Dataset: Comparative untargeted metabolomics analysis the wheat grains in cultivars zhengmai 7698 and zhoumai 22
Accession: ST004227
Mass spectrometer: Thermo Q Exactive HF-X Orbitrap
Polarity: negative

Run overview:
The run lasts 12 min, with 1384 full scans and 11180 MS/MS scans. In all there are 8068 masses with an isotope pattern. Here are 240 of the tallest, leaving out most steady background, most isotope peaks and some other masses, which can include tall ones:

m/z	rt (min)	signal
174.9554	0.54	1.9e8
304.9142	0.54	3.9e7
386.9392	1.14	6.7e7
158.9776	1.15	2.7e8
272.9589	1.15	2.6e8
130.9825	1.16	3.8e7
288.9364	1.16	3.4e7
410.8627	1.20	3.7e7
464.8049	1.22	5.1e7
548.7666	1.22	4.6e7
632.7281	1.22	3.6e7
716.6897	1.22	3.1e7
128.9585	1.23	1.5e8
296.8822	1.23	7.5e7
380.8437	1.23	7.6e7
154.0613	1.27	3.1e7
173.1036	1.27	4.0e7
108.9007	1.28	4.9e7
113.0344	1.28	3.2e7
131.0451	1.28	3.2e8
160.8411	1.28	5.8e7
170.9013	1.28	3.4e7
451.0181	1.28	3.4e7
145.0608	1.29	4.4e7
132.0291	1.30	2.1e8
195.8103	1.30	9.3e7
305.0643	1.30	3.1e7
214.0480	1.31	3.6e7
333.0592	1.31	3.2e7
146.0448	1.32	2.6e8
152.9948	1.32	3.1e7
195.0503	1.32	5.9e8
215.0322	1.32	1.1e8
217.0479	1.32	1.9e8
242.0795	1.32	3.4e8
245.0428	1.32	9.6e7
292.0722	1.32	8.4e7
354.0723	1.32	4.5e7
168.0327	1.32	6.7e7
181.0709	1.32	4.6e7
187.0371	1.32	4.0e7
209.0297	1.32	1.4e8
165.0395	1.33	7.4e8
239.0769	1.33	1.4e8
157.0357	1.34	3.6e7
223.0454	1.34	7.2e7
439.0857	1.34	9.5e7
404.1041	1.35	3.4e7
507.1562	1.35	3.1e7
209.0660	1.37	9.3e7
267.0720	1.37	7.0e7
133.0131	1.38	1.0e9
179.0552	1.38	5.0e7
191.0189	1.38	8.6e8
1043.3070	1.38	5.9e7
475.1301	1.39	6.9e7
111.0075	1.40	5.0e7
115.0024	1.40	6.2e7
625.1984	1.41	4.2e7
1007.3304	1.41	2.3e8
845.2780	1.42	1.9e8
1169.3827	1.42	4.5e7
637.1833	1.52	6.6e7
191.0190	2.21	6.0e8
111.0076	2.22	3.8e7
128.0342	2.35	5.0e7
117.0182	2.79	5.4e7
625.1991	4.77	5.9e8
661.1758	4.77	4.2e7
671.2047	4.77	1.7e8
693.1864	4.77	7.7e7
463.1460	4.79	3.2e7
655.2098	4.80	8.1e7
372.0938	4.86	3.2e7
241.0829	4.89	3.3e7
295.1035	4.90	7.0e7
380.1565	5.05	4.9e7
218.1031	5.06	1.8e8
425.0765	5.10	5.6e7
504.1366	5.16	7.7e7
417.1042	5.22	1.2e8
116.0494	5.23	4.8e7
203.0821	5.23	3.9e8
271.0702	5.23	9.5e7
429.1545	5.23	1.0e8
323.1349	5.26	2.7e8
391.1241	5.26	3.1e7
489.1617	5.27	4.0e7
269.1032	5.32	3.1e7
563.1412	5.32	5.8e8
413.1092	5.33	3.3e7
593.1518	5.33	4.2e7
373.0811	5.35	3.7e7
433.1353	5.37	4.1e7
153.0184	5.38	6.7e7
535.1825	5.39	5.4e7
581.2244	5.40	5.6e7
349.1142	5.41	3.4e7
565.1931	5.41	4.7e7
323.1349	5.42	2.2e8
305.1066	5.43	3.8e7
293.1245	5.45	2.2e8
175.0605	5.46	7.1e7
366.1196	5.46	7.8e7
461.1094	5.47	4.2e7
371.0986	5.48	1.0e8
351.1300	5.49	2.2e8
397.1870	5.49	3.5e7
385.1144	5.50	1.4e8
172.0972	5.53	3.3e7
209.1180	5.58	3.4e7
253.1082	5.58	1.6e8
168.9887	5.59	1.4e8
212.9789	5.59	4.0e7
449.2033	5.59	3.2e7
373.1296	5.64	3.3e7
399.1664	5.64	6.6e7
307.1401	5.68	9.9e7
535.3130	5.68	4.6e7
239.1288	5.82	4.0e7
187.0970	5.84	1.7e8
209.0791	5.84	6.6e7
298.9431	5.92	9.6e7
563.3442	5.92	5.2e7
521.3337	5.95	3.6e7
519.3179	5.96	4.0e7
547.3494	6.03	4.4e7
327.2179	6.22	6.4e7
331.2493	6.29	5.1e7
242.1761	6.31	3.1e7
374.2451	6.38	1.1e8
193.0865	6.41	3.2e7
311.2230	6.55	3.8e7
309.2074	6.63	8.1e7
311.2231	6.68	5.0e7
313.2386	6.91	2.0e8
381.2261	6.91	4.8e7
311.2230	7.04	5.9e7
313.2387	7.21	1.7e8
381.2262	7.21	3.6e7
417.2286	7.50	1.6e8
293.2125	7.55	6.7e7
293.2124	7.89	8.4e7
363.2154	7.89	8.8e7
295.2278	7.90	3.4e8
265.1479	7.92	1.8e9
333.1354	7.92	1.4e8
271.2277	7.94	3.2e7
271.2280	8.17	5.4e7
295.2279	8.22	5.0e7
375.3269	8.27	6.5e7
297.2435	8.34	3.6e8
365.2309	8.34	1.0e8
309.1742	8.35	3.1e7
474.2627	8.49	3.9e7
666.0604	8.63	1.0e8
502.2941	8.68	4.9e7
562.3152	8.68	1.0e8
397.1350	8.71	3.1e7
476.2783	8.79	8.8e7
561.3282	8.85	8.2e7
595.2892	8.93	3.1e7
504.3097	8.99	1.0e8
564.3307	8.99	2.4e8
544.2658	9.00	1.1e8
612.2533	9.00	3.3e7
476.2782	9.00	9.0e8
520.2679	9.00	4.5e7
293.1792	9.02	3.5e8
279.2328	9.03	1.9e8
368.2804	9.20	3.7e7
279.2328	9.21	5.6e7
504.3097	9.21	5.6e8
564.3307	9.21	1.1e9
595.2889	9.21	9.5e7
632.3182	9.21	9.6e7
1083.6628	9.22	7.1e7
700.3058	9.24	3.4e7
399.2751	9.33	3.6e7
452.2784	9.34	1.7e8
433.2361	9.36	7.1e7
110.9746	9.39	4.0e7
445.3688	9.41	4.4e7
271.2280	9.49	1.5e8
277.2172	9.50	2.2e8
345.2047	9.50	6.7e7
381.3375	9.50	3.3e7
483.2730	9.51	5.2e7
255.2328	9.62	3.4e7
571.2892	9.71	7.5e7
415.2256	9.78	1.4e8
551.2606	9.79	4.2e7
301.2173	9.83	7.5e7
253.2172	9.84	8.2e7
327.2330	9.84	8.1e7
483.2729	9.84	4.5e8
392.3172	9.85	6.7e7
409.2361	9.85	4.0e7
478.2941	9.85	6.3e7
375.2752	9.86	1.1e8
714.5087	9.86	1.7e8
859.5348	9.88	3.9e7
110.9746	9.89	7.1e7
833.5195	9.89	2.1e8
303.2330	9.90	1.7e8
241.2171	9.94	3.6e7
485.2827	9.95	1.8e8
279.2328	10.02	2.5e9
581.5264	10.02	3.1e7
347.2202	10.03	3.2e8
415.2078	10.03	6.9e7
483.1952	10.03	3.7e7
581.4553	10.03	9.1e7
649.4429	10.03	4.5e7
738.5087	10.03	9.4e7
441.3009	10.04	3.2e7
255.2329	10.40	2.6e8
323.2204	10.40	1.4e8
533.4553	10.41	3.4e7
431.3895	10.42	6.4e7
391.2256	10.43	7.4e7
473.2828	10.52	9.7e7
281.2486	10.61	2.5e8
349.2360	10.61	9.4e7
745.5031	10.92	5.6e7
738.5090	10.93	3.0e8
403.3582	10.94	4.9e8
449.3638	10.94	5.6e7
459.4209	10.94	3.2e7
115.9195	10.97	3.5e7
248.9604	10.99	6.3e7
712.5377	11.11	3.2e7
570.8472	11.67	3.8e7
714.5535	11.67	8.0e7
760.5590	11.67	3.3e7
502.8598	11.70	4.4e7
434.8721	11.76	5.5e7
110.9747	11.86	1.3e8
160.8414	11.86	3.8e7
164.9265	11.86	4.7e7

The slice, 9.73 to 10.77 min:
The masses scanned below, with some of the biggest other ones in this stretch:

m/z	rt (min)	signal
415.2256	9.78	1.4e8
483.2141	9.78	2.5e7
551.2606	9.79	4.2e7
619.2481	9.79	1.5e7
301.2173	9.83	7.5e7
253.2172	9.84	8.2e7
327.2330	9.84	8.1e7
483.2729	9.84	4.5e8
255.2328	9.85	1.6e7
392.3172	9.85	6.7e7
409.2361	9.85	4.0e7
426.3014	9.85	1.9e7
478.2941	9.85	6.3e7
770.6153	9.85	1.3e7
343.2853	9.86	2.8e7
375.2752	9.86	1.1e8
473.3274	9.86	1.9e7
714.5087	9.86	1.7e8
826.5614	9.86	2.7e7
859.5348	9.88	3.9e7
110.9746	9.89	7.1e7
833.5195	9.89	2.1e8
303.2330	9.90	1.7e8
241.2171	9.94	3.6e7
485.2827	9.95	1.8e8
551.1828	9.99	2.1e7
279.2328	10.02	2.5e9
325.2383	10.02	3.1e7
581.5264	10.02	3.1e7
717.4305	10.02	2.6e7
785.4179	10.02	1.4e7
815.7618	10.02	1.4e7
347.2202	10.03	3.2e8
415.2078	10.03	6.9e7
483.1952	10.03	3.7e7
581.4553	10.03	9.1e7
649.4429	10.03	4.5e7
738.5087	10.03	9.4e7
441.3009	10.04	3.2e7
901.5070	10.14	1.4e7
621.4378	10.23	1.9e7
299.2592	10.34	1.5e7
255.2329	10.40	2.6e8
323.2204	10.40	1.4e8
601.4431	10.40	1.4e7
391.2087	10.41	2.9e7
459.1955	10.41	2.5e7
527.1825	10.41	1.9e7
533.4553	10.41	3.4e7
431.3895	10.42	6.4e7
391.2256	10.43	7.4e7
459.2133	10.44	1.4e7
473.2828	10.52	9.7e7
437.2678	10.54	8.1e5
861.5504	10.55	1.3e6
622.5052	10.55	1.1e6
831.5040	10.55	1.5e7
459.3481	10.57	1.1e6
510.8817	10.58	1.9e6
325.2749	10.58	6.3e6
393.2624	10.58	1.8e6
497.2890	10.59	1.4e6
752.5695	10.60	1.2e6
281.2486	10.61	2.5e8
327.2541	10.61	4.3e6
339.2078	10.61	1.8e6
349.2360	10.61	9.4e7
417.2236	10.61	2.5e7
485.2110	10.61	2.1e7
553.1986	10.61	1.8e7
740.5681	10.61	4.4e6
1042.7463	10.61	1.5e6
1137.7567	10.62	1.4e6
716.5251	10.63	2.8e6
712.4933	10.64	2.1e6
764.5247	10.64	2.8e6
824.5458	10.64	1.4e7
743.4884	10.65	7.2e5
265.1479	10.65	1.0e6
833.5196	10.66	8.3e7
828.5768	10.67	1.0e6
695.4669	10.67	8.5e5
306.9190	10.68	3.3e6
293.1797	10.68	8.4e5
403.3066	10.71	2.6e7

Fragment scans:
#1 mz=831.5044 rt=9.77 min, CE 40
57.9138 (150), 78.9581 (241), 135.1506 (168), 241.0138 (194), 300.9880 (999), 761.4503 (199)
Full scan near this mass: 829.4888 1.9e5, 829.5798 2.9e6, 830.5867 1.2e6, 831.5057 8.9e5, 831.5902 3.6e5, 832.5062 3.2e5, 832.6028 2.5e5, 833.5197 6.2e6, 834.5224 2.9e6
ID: Best ion formula, uncertain: C43H76O13P-.
Annotated peaks:
- m/z 78.9581 O3P-

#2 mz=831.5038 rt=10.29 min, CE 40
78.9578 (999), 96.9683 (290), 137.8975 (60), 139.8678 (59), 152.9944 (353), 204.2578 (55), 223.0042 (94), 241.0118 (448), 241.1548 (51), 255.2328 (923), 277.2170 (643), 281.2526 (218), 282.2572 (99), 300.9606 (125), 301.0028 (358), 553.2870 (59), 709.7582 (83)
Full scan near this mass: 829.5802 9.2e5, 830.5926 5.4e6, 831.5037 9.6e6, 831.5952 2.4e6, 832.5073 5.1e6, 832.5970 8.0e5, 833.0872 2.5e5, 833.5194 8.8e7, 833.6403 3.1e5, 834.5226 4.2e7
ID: Fragments are those of a phosphatidylinositol. Mass fits PI 16:0_18:3, C43H77O13P, as [M-H]-.
Annotated peaks:
- m/z 78.9578 O3P-
- m/z 96.9683 H2O4P-
- m/z 152.9944 C3H6O5P-

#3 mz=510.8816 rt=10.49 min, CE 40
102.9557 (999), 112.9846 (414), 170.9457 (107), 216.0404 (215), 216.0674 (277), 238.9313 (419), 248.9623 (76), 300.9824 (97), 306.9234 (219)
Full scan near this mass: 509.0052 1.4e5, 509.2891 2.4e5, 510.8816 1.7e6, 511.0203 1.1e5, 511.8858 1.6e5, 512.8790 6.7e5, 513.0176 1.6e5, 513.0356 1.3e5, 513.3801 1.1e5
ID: Reads as inorganic or metal-containing ion.

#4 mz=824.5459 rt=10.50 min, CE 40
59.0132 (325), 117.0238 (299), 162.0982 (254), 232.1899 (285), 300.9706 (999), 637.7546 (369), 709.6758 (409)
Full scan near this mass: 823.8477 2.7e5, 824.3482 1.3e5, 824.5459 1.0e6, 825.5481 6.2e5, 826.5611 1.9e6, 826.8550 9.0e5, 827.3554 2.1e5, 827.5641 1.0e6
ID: Best ion formula, uncertain: C45H79NO10P-. A better scan would help confirm this. Much of the strong signal is not assigned to this ion.

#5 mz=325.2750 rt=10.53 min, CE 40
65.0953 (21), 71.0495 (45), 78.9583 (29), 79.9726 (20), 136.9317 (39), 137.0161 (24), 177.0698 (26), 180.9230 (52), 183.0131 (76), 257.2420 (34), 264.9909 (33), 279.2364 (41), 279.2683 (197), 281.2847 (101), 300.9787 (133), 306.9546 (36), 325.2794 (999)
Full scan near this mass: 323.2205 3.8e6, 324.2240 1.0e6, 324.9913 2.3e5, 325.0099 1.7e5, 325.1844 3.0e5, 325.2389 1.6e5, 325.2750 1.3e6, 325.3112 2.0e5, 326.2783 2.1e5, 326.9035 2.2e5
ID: Precursor loses CH2O2 to 279.2683.

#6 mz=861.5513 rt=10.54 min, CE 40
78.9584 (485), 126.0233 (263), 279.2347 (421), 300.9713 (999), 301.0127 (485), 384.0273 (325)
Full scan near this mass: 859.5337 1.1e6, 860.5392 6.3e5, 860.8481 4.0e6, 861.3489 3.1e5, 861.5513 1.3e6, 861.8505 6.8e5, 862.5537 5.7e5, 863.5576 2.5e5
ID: Best ion formula, uncertain: C45H82O13P-. The spectrum may be mixed.

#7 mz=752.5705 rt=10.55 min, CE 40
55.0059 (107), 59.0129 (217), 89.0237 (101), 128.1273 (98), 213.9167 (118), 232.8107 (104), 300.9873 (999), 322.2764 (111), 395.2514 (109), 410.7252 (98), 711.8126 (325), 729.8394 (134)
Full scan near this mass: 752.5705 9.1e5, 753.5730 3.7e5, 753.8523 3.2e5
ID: Best ion formula, uncertain: C43H78NO9-. A better scan would help confirm this.

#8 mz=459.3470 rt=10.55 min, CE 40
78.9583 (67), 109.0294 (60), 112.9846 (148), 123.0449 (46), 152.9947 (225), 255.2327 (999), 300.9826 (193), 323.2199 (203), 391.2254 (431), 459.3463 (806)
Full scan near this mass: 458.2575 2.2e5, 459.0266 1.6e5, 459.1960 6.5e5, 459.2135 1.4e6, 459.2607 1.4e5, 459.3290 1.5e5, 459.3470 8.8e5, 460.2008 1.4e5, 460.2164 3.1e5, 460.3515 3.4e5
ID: Best ion formula, uncertain: C29H47O4-. This ion alone may not settle the call. The spectrum may be mixed.

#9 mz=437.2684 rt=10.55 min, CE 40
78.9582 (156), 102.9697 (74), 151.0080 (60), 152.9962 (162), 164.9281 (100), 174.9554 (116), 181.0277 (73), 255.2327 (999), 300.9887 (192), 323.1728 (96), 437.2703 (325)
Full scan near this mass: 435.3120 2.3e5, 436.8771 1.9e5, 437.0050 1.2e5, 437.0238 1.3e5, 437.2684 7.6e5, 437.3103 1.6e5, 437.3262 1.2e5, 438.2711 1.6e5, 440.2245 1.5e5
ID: Best ion formula, uncertain: C21H42O7P-. A better scan would help confirm this.

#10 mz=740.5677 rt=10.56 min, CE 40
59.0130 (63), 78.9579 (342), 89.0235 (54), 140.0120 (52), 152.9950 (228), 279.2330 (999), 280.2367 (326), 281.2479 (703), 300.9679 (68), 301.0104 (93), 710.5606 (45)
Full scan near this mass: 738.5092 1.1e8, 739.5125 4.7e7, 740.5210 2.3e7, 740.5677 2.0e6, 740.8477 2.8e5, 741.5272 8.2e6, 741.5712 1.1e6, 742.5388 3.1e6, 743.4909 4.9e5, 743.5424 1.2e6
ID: No confident match or formula. The spectrum may be mixed.

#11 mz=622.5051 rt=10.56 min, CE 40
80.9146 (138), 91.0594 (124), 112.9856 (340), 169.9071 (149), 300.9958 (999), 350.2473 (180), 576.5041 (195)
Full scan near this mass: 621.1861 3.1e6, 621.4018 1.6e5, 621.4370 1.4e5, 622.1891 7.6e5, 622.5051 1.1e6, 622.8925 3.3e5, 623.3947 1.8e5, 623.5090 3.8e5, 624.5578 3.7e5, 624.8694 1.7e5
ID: Reads as inorganic or metal-containing ion. A better scan would help confirm this. The spectrum may be mixed.

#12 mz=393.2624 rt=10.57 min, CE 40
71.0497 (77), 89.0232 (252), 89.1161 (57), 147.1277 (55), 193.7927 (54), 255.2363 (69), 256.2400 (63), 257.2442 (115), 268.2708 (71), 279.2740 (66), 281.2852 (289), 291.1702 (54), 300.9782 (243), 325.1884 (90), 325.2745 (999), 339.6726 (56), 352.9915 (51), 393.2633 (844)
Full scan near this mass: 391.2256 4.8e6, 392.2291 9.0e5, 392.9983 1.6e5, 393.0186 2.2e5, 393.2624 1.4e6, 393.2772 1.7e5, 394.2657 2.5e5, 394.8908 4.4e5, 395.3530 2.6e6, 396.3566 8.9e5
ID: Not annotated.

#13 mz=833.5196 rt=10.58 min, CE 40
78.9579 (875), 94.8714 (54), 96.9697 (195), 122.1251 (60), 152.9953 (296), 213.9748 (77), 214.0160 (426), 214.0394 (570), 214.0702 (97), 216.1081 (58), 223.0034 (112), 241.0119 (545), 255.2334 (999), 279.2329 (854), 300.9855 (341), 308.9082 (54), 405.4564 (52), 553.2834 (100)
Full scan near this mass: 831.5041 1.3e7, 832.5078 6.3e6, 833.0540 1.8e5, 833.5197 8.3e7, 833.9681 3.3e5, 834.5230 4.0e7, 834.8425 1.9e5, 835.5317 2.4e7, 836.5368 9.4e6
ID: Ion formula C43H78O13P-; adduct and structure open. A better scan would help confirm this.

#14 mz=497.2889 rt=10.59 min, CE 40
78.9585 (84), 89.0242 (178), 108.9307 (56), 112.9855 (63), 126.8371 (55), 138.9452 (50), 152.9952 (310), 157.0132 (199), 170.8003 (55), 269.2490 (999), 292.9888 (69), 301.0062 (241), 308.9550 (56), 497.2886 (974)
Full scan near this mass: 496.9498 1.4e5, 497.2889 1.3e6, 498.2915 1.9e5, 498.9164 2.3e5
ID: Not annotated.

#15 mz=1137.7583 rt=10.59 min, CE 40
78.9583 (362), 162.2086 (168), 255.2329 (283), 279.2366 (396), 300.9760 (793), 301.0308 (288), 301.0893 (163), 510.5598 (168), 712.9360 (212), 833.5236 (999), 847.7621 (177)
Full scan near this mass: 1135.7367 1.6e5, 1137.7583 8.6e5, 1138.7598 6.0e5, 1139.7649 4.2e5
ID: Best ion formula, uncertain: C63H110O15P-.

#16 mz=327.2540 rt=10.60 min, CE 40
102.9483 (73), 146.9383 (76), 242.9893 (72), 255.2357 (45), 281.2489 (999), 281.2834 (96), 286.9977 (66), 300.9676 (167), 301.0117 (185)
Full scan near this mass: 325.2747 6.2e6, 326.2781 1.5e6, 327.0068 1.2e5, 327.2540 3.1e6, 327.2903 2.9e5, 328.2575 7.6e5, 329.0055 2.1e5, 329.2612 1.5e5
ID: Best ion formula, uncertain: C19H35O4-.

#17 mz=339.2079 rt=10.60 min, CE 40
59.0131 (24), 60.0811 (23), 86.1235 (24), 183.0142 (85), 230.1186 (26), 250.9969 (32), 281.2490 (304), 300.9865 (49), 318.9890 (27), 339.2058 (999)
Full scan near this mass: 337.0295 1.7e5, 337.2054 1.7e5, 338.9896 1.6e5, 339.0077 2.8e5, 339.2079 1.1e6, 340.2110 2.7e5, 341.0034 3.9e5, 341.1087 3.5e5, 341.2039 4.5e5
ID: Unassigned.

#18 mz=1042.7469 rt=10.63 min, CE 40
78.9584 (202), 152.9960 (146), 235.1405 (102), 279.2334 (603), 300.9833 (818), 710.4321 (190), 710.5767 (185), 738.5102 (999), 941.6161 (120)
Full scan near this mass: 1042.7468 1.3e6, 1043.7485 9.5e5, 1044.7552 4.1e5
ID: Best ion formula, uncertain: C61H105NO10P-.

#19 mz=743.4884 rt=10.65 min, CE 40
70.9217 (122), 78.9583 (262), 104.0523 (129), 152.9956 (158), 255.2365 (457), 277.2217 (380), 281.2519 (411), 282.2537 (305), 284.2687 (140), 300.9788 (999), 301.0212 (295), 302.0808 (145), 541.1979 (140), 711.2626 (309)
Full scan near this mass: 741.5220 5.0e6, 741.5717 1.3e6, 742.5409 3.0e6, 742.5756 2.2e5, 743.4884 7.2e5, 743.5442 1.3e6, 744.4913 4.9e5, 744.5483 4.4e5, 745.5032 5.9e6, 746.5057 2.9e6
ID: Ion formula C40H72O10P-; adduct and structure open. Much of the strong signal is not assigned to this ion. The spectrum may be mixed.

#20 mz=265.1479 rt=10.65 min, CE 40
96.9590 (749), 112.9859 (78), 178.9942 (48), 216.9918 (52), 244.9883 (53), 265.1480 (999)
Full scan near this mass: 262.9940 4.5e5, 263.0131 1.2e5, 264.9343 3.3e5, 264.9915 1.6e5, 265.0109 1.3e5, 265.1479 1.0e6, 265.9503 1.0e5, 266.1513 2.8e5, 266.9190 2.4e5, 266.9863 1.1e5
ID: Formula candidates: C12H25O4S-, score 0.12.

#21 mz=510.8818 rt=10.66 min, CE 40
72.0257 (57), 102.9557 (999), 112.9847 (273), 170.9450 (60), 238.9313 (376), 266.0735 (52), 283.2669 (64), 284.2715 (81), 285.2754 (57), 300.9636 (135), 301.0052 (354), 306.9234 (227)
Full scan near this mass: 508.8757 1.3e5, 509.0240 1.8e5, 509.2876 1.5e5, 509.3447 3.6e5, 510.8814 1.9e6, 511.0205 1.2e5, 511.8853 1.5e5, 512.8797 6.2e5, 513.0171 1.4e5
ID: Reads as inorganic or metal-containing ion.

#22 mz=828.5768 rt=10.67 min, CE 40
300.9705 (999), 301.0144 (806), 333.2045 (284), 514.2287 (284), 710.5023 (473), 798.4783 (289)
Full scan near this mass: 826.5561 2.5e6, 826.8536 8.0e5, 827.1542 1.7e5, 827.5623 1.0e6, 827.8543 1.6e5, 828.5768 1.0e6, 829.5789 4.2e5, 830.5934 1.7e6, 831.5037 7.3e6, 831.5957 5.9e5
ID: Best ion formula, uncertain: C45H83NO10P-.

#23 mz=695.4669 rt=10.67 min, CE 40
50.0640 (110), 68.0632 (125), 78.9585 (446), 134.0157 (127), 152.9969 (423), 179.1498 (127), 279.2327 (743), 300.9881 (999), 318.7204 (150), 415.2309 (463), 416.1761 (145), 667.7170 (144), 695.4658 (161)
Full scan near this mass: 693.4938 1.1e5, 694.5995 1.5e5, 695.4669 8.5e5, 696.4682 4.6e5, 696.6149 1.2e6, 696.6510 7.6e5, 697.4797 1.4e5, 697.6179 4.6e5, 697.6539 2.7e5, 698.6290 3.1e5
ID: Ion formula C39H68O8P-; adduct and structure open.

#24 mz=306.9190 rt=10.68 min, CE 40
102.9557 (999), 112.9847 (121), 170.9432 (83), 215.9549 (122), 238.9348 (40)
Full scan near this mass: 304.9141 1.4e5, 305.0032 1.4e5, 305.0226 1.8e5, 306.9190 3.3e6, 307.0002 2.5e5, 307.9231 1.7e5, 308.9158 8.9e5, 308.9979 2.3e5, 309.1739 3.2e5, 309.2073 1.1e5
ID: Reads as inorganic or metal-containing ion.

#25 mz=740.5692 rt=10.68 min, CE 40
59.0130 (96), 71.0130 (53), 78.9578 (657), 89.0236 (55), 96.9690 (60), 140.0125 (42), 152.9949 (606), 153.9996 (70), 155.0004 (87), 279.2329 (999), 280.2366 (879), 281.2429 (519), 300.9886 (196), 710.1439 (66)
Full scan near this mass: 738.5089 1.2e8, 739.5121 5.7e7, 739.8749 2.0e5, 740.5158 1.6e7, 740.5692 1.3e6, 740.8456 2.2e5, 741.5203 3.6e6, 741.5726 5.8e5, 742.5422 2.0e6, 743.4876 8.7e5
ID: Unassigned. The spectrum may be mixed.

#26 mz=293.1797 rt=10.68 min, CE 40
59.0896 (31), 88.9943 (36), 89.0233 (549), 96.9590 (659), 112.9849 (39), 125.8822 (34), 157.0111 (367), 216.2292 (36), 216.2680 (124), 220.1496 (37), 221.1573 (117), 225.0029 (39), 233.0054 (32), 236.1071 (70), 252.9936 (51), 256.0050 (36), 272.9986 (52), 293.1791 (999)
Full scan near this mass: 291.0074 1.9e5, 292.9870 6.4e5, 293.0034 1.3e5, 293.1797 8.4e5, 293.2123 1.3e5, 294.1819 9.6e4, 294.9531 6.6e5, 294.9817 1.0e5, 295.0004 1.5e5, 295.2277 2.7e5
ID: Formula candidates: C14H29O4S-, score 0.50. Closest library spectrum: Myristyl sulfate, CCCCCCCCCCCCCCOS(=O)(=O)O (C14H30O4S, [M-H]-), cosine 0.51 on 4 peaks; too weak to name it. The spectrum may be mixed.

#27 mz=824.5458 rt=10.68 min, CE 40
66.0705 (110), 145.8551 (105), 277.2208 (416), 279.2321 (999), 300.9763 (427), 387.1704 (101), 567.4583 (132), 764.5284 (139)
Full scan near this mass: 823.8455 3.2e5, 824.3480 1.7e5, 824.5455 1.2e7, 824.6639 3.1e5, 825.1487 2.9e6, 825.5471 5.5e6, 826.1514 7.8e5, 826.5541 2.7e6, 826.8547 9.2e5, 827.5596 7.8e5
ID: C45H79NO10P-; most likely C44H78NO8P as [M+HCOO]-. No structure assigned. Class: Glycerophospholipids. A better scan would help confirm this.
Annotated peaks:
- m/z 279.2321 C18H31O2-
- m/z 387.1704 C22H28O4P-
- m/z 567.4583 C34H63O6-

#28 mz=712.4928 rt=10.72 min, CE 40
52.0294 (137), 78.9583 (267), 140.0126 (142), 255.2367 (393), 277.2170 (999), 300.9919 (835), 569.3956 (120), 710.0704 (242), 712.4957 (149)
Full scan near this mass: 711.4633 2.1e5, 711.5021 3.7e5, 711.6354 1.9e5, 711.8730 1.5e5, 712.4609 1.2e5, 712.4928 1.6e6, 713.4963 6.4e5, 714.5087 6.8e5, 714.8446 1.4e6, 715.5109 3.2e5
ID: Ion formula C39H71NO8P-; adduct and structure open.

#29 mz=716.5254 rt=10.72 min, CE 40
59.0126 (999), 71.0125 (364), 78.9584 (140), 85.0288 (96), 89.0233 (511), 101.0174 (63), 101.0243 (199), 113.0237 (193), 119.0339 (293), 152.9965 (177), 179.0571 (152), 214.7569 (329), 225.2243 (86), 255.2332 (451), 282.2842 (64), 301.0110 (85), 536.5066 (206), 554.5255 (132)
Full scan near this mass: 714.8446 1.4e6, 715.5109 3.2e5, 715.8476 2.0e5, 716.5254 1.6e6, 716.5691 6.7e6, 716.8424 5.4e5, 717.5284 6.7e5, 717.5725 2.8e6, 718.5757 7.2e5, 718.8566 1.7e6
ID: Tentatively the lipid PE 34:1 (C39H76NO8P, [M-H]-). The spectrum may be mixed.
Annotated peaks:
- m/z 59.0126 C2H3O2-
- m/z 71.0125 C3H3O2-
- m/z 78.9584 O3P-
- m/z 85.0288 C4H5O2-
- m/z 89.0233 C3H5O3-
- m/z 101.0243 C4H5O3-
- m/z 113.0237 C5H5O3-
- m/z 119.0339 C4H7O4-
- m/z 179.0571 C9H9NO3-•
- m/z 554.5255 C38H68NO-

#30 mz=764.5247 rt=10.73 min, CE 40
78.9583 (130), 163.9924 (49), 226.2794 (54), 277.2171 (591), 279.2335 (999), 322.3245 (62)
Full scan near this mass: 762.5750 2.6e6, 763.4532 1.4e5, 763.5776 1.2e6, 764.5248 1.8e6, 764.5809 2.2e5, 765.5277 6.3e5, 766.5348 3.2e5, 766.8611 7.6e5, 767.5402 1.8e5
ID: Best ion formula, uncertain: C43H75NO8P-. This ion alone may not settle the call.

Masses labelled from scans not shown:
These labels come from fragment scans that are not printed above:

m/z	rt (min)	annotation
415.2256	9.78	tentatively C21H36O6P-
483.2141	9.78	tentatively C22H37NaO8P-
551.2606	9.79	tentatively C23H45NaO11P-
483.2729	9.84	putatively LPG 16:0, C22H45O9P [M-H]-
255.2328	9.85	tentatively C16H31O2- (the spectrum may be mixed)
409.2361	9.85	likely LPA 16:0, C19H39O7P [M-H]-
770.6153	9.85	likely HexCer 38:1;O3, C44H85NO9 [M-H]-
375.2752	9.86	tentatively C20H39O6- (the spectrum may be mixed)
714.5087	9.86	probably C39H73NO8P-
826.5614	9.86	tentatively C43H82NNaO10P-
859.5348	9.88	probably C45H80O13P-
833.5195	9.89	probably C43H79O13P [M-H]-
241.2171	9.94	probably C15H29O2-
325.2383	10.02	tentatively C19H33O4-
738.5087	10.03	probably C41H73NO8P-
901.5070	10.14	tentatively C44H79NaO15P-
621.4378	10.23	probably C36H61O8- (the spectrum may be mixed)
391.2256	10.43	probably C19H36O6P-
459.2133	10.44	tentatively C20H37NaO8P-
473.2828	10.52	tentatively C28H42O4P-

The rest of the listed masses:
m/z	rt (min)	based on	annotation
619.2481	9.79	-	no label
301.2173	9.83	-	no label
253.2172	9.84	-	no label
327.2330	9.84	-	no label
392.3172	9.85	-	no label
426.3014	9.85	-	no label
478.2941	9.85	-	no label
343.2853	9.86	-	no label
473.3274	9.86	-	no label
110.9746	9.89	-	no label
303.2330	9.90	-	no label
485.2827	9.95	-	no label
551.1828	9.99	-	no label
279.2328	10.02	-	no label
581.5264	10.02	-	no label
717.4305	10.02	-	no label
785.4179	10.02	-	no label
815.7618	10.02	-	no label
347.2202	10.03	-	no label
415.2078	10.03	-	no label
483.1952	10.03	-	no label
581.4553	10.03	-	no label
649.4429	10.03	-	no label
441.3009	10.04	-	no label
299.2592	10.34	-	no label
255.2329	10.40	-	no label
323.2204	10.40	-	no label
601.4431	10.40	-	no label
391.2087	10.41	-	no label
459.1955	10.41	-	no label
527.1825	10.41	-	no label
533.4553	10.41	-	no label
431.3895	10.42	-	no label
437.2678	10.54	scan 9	tentatively C21H42O7P-
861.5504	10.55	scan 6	tentatively C45H82O13P- (the spectrum may be mixed)
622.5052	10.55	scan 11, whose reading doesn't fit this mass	no label
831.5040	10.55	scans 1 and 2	PI 16:0_18:3, C43H77O13P [M-H]-
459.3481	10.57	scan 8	tentatively C29H47O4- (the spectrum may be mixed)
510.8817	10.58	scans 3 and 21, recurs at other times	probably an inorganic or metal-containing ion (perhaps background, or a peak's tail)
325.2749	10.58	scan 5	no label
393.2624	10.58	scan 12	no label
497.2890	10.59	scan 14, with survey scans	probably an isotope peak of 496.9495
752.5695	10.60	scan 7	tentatively C43H78NO9-
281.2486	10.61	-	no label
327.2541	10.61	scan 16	tentatively C19H35O4-
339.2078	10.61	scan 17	no label
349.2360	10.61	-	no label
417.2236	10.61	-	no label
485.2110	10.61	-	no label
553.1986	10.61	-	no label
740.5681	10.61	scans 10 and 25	no label
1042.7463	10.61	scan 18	tentatively C61H105NO10P-
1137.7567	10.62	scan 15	tentatively C63H110O15P-
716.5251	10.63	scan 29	tentatively PE 34:1, C39H76NO8P [M-H]- (the spectrum may be mixed)
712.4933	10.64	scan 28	probably C39H71NO8P-
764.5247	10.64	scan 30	tentatively C43H75NO8P-
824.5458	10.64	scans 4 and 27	probably C44H78NO8P [M+HCOO]-
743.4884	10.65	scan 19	probably C40H72O10P- (the spectrum may be mixed)
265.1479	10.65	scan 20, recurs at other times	no label (perhaps background, or a peak's tail)
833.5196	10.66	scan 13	probably C43H78O13P-
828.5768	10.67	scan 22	tentatively C45H83NO10P-
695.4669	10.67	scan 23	probably C39H68O8P-
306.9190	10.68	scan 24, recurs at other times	probably an inorganic or metal-containing ion (perhaps background, or a peak's tail)
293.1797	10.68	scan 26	no label
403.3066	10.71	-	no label